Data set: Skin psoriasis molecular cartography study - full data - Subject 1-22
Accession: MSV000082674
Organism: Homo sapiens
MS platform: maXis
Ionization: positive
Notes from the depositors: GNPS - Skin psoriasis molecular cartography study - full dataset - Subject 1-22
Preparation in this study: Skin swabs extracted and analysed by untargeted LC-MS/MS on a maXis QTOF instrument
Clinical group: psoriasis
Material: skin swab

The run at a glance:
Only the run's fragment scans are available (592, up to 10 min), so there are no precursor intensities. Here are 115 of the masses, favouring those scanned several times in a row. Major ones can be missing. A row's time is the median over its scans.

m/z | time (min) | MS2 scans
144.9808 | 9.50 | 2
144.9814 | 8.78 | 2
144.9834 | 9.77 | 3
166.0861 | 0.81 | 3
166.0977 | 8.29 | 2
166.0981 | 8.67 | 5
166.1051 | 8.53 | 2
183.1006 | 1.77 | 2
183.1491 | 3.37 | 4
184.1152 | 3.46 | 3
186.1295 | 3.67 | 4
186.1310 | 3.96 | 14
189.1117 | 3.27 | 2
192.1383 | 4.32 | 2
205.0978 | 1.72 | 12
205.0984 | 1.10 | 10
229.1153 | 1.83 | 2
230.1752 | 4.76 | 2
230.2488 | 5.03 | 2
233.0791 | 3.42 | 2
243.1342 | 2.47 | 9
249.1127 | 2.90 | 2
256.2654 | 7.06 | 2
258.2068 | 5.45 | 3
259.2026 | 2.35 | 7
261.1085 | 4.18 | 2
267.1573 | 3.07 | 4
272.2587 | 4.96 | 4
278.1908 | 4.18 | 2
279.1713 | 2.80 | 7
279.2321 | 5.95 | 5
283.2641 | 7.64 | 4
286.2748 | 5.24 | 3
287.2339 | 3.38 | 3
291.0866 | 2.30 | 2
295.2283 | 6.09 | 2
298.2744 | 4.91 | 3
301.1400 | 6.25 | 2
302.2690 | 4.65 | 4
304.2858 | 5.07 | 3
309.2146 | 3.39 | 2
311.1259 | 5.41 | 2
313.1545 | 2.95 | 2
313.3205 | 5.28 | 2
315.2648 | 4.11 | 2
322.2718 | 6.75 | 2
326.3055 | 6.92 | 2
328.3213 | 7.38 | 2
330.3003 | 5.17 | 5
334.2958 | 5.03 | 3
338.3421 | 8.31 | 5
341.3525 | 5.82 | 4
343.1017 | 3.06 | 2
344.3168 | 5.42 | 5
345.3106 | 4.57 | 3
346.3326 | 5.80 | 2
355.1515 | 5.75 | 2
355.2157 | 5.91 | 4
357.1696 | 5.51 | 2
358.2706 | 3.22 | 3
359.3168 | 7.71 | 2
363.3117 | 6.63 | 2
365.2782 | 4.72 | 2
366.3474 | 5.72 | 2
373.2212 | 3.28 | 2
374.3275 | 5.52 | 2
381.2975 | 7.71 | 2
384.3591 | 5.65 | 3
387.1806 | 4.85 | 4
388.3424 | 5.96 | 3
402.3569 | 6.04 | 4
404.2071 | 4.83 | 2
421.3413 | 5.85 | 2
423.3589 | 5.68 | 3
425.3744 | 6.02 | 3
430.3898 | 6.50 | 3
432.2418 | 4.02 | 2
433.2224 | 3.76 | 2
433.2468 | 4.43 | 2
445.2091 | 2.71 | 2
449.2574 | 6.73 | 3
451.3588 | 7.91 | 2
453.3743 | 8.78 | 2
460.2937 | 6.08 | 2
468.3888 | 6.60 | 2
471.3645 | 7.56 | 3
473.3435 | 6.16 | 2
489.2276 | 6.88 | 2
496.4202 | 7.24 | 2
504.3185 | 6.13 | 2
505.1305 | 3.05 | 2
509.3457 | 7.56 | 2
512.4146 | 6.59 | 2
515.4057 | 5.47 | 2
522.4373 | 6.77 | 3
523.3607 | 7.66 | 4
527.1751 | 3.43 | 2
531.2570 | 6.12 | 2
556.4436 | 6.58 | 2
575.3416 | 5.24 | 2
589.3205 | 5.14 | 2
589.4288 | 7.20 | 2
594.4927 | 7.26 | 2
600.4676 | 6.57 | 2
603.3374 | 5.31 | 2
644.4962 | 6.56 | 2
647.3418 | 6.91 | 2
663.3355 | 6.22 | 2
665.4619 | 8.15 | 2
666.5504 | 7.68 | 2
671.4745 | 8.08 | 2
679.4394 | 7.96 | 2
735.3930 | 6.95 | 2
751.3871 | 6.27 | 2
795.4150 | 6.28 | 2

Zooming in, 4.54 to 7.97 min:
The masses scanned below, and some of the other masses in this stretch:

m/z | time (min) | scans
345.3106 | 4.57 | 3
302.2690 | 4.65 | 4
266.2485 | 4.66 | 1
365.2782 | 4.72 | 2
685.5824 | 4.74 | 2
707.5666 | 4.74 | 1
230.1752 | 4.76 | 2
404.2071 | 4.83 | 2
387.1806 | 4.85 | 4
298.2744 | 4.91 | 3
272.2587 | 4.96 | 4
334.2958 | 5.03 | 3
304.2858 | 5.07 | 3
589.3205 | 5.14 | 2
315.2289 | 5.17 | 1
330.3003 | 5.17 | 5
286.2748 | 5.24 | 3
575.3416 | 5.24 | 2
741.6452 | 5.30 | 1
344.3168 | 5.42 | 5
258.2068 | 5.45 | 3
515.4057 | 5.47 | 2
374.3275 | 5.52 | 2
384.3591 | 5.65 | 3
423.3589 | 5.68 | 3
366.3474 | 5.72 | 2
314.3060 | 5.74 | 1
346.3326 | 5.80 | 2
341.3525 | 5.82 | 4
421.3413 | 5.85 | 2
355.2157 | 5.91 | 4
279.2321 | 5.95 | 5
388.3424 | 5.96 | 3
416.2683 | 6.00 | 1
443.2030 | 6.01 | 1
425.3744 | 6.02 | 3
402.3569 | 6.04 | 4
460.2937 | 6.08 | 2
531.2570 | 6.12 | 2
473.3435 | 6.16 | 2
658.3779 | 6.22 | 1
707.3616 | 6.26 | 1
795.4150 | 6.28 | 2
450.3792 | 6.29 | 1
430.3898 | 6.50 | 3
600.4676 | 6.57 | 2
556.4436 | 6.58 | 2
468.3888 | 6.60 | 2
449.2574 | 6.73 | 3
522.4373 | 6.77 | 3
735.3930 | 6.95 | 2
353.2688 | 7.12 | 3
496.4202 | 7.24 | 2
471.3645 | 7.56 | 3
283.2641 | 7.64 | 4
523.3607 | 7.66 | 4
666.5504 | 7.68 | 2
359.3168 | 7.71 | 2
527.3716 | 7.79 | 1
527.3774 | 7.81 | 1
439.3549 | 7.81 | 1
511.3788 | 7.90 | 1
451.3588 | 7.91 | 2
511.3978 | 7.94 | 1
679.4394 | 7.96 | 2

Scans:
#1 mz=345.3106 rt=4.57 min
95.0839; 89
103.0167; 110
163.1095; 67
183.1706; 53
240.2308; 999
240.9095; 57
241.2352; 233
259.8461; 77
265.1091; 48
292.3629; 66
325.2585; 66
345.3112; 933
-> Tentative formulas, best first: C19H41N2O3+ 0.15. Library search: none.

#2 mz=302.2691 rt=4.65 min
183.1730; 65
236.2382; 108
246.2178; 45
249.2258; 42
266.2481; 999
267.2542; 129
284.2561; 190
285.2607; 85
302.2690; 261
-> Likely formula C17H35NO3 ([M+H]+, ion C17H36NO3+).
Peak assignments: 183.1730: C12H23O+; 236.2382: C16H30N+; 266.2481: C17H32NO+ (2 H2O lost); 284.2561: C17H34NO2+ (H2O lost); 302.2690: C17H36NO3+ (precursor)
Structure candidates for C17H35NO3 [M+H]+, most likely first: 2-dodecyl-5-(hydroxymethyl)pyrrolidine-3,4-diol, CCCCCCCCCCCCC1NC(CO)C(O)C1O: 6%; something else: 94%

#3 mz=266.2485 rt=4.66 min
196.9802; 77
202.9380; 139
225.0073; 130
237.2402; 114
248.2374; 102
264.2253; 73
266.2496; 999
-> Appears at about the same time as scan 2, and the two masses fit one molecule, C17H35NO3, as [M+H]+ there and [M+H-2H2O]+ here. That would make the ion C17H32NO+.

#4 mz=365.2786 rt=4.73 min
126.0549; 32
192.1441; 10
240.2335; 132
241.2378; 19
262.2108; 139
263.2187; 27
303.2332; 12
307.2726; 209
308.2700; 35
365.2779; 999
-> [M+Na]+ of C19H38N2O3: Lauramidopropyl betaine, CCCCCCCCCCCC(=O)NCCC[N+](C)(C)CC(=O)[O-], or an isomer much like it. Likely class: Carboxylic acids and derivatives.
Peak assignments: 126.0549: C6H8NO2+; 240.2335: C15H30NO+; 365.2779: C19H38N2NaO3+ (precursor)

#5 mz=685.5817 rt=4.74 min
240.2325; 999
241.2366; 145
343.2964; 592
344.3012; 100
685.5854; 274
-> Comes out with scan 4, and together they fit one molecule, C19H38N2O3, as [M+Na]+ there and [2M+H]+ here. So this ion is probably C38H77N4O6+.
Peak assignments: 240.2325: C15H30NO+; 343.2964: C19H39N2O3+; 685.5854: C38H77N4O6+ (precursor)

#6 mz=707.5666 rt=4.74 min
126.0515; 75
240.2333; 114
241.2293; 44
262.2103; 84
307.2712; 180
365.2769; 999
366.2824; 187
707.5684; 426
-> Comes out with scan 4, and together they fit one molecule, C19H38N2O3, as [M+Na]+ there and [2M+Na]+ here. So this ion is probably C38H76N4NaO6+.
Peak assignments: 240.2333: C15H30NO+; 262.2103: C12H28N3O3+; 707.5684: C38H76N4NaO6+ (precursor)

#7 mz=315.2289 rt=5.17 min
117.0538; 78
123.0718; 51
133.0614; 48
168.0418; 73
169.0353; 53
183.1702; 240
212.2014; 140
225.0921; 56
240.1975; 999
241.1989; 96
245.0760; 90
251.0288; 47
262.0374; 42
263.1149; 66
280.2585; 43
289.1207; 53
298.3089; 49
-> Tentative composition C16H31N2O4+. A better scan would help confirm this.

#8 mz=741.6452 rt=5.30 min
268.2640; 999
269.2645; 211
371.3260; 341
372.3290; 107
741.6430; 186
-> Tentative composition C42H85N4O6+.
Peak assignments: 268.2640: C17H34NO+; 371.3260: C21H43N2O3+; 741.6430: C42H85N4O6+ (precursor)

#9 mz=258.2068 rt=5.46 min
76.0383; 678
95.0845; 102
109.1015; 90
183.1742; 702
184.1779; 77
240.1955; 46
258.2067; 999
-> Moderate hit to N-Lauroylglycine, CCCCCCCCCCCC(=O)NCC(=O)O; C14H27NO3 as [M+H]+. The formula is firmer than the structure. Chain, branch and double-bond positions are not determined. (Organic acids and derivatives > Carboxylic acids and derivatives).
Peak assignments: 76.0383: C2H6NO2+; 95.0845: C7H11+; 109.1015: C8H13+; 183.1742: C12H23O+ (C2H5NO2 lost); 258.2067: C14H28NO3+ (precursor)

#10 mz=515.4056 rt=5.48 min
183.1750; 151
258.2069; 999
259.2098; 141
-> Appears at about the same time as scan 9, and the two masses fit one molecule, C14H27NO3, as [M+H]+ there and [2M+H]+ here. The ion is then C28H55N2O6+.
Peak assignments: 183.1750: C12H23O+; 258.2069: C14H28NO3+

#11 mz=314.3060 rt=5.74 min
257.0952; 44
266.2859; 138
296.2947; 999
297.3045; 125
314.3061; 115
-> Likely formula C19H39NO2 ([M+H]+, ion C19H40NO2+).
Peak assignments: 266.2859: C18H36N+ (CH4O2 lost); 296.2947: C19H38NO+ (H2O lost); 314.3061: C19H40NO2+ (precursor)

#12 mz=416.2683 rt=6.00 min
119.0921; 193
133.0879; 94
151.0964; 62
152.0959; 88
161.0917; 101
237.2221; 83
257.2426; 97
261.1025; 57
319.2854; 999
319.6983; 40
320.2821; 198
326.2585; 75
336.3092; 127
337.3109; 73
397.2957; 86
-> [M+NH4]+ of C18H38O7S; probably 2-[2-(2-dodecoxyethoxy)ethoxy]ethyl hydrogen sulfate, CCCCCCCCCCCCOCCOCCOCCOS(=O)(=O)O or a near isomer. A better scan would help confirm this.
Peak assignments: 151.0964: C6H15O4+; 237.2221: C16H29O+; 319.2854: C18H39O4+ (H3NO3S lost)

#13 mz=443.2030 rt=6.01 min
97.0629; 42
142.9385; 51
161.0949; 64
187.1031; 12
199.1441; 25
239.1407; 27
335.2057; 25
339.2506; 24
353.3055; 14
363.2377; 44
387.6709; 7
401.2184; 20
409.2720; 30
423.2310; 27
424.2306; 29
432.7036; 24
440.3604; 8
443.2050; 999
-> Appears at about the same time as scan 12, and together they fit one molecule, C18H38O7S, as [M+NH4]+ there and [M+2Na-H]+ here. Going by this scan only: Tentative composition C23H32NaO7+.

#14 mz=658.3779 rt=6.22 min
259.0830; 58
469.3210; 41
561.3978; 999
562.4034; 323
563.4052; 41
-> Tentative composition C28H61NNaO12S+. This ion alone may not settle the call.
Peak assignments: 469.3210: C23H49O7S+; 561.3978: C28H58NaO9+ (H3NO3S lost)

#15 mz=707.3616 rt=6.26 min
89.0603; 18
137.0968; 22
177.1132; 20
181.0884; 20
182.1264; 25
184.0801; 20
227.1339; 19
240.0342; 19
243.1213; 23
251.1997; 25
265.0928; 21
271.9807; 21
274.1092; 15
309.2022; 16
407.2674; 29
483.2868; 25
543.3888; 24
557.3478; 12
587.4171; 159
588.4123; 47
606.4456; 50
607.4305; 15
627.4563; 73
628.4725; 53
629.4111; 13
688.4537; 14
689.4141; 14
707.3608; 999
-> Low-mass fragments fit 137.0968 C9H13O+, 89.0603 C4H9O2+. No formula scored well. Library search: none.

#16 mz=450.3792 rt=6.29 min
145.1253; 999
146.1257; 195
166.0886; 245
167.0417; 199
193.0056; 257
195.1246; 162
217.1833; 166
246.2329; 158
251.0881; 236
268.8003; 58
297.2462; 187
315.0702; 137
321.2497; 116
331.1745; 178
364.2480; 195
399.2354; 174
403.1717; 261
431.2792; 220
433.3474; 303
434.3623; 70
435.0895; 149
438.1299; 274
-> Tentative composition C24H52NO6+. A better scan would help confirm this. Some main peaks are unassigned, so the spectrum may be mixed.

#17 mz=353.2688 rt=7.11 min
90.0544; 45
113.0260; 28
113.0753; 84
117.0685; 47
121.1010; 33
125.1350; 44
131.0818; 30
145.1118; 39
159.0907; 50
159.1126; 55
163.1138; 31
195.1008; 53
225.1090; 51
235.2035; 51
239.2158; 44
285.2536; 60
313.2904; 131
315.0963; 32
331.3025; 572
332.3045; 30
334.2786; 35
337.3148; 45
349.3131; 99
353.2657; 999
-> Tentative composition C19H38NaO4+. This ion alone may not settle the call.

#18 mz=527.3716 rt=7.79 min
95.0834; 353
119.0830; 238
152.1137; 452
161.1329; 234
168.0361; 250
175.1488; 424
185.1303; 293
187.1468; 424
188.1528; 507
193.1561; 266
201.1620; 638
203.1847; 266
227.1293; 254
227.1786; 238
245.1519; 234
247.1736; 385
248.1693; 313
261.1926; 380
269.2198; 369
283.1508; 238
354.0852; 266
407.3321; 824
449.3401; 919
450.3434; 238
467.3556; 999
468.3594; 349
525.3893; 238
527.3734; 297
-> The ion is C33H51O5+.

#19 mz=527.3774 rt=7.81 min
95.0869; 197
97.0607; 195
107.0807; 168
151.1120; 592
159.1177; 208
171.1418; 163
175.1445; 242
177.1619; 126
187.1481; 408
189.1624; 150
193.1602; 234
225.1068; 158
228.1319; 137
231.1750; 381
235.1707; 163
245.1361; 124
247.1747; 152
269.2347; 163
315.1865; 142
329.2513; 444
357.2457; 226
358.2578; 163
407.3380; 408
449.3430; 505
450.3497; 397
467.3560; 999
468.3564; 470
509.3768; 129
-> Precursor loses C2H4O2 to 467.3560. Low-mass fragments fit 159.1177 C12H15+, 107.0807 C3H11N2O2+. No formula scored well. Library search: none.

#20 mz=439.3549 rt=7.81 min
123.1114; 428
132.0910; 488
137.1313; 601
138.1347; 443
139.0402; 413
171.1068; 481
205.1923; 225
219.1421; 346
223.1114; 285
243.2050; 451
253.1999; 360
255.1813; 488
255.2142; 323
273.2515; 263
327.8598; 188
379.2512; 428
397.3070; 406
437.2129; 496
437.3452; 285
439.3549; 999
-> The ion is C30H47O2+. A better scan would help confirm this. Some main peaks are unassigned, so the spectrum may be mixed.

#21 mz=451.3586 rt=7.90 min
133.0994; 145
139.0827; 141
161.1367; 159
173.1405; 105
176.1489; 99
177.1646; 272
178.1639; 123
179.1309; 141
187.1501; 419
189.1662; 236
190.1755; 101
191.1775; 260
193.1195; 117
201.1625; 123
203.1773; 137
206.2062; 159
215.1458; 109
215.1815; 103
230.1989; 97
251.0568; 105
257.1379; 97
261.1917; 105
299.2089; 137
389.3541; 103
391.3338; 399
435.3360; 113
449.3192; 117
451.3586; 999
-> Tentative composition C31H47O2+. Some main peaks are unassigned, so the spectrum may be mixed.

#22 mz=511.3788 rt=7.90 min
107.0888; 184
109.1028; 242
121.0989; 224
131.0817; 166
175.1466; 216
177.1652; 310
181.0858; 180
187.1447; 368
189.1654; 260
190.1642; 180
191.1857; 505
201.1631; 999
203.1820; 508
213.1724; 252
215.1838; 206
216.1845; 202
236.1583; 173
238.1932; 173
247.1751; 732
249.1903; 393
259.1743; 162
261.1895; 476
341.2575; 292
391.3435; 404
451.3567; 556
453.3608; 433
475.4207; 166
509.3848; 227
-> The ion is C33H51O4+. Some main peaks are unassigned, so the spectrum may be mixed.

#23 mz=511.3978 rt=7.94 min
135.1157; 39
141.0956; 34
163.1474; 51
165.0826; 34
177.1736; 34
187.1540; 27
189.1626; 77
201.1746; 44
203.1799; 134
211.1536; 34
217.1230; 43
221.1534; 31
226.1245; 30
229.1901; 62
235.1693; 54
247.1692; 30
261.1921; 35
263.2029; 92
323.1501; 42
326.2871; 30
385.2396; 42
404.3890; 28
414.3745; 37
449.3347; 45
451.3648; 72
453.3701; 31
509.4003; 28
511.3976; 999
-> Tentative composition C28H56NaO6+. This ion alone may not settle the call.

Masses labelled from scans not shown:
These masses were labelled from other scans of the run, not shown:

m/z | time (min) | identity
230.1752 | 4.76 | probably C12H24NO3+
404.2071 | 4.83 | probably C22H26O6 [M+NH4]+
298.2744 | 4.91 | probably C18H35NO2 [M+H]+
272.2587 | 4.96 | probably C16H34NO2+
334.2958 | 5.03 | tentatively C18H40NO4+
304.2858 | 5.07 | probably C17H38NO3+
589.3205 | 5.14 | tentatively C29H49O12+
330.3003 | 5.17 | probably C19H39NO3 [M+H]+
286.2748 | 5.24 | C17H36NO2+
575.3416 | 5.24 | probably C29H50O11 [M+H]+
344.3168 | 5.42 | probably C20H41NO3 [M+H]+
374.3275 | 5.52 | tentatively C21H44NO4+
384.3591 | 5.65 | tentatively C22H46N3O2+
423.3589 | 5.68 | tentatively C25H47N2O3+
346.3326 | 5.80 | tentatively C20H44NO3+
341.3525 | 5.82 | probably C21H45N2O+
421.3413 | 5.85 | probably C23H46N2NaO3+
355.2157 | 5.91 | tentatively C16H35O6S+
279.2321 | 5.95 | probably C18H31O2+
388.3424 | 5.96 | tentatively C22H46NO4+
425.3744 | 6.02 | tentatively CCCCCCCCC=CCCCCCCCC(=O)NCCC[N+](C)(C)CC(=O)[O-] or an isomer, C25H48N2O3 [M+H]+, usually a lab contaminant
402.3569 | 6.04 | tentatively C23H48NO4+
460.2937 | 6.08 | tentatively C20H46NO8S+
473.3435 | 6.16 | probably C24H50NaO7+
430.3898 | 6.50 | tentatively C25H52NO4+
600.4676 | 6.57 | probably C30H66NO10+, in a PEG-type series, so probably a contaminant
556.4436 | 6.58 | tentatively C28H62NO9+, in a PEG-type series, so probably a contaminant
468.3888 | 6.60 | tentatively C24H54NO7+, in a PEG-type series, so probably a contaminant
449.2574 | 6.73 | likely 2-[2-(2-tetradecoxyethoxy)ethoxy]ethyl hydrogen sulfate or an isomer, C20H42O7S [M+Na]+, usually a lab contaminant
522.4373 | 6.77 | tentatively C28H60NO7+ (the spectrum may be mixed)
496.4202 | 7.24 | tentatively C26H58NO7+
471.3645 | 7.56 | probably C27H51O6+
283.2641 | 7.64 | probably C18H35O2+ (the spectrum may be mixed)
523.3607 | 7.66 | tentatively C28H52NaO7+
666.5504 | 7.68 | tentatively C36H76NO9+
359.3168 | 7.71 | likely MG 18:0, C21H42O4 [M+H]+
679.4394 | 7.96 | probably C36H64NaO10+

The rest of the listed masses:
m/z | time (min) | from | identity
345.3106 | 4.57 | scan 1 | unlabelled
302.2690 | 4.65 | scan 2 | probably C17H35NO3 [M+H]+
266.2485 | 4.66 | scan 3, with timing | probably [M+H-2H2O]+ of the molecule that gives 302.2690 (C17H35NO3)
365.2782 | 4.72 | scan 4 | Lauramidopropyl betaine or an isomer, C19H38N2O3 [M+Na]+, usually a lab contaminant
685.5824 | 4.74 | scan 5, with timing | probably [2M+H]+ of the molecule that gives 365.2782 (Lauramidopropyl betaine or an isomer), usually a lab contaminant
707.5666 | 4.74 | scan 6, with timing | probably [2M+Na]+ of the molecule that gives 365.2782 (Lauramidopropyl betaine or an isomer), usually a lab contaminant
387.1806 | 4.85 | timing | probably [M+H]+ of the molecule that gives 404.2071 (C22H26O6)
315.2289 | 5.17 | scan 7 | tentatively C16H31N2O4+
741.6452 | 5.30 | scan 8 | tentatively C42H85N4O6+
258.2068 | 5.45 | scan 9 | tentatively N-Lauroylglycine or an isomer, C14H27NO3 [M+H]+
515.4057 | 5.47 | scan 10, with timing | probably [2M+H]+ of the molecule that gives 258.2068 (tentatively N-Lauroylglycine or an isomer)
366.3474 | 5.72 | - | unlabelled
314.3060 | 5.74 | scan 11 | probably C19H39NO2 [M+H]+
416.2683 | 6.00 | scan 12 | likely 2-[2-(2-dodecoxyethoxy)ethoxy]ethyl hydrogen sulfate or an isomer, C18H38O7S [M+NH4]+, usually a lab contaminant
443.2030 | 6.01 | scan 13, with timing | tentatively C23H32NaO7+, though it may just be [M+2Na-H]+ of the molecule that gives 416.2683 (C18H38O7S), usually a lab contaminant
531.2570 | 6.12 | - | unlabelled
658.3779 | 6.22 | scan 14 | tentatively C28H61NNaO12S+
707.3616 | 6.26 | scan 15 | unlabelled
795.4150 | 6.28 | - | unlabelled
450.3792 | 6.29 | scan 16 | tentatively C24H52NO6+ (the spectrum may be mixed)
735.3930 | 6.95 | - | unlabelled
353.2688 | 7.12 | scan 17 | tentatively C19H38NaO4+
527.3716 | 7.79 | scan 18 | probably C33H51O5+
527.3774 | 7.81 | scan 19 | unlabelled
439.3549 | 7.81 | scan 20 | probably C30H47O2+ (the spectrum may be mixed)
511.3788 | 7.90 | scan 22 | probably C33H51O4+ (the spectrum may be mixed)
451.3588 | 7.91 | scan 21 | tentatively C31H47O2+ (the spectrum may be mixed)
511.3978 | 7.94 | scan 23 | tentatively C28H56NaO6+

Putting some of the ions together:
- At 4.65 min, 2 masses probably come from one molecule, C17H35NO3: 302.2690 [M+H]+ and 266.2485 [M+H-2H2O]+.
- At 4.72 min, 3 masses probably come from one molecule, Lauramidopropyl betaine or an isomer (C19H38N2O3), usually a lab contaminant: 365.2782 [M+Na]+, 685.5824 [2M+H]+ and 707.5666 [2M+Na]+.
- At 4.83 min, 2 masses probably come from one molecule, C22H26O6: 404.2071 [M+NH4]+ and 387.1806 [M+H]+.
- At 5.45 min, 2 masses probably come from one molecule, tentatively N-Lauroylglycine or an isomer (C14H27NO3): 258.2068 [M+H]+ and 515.4057 [2M+H]+.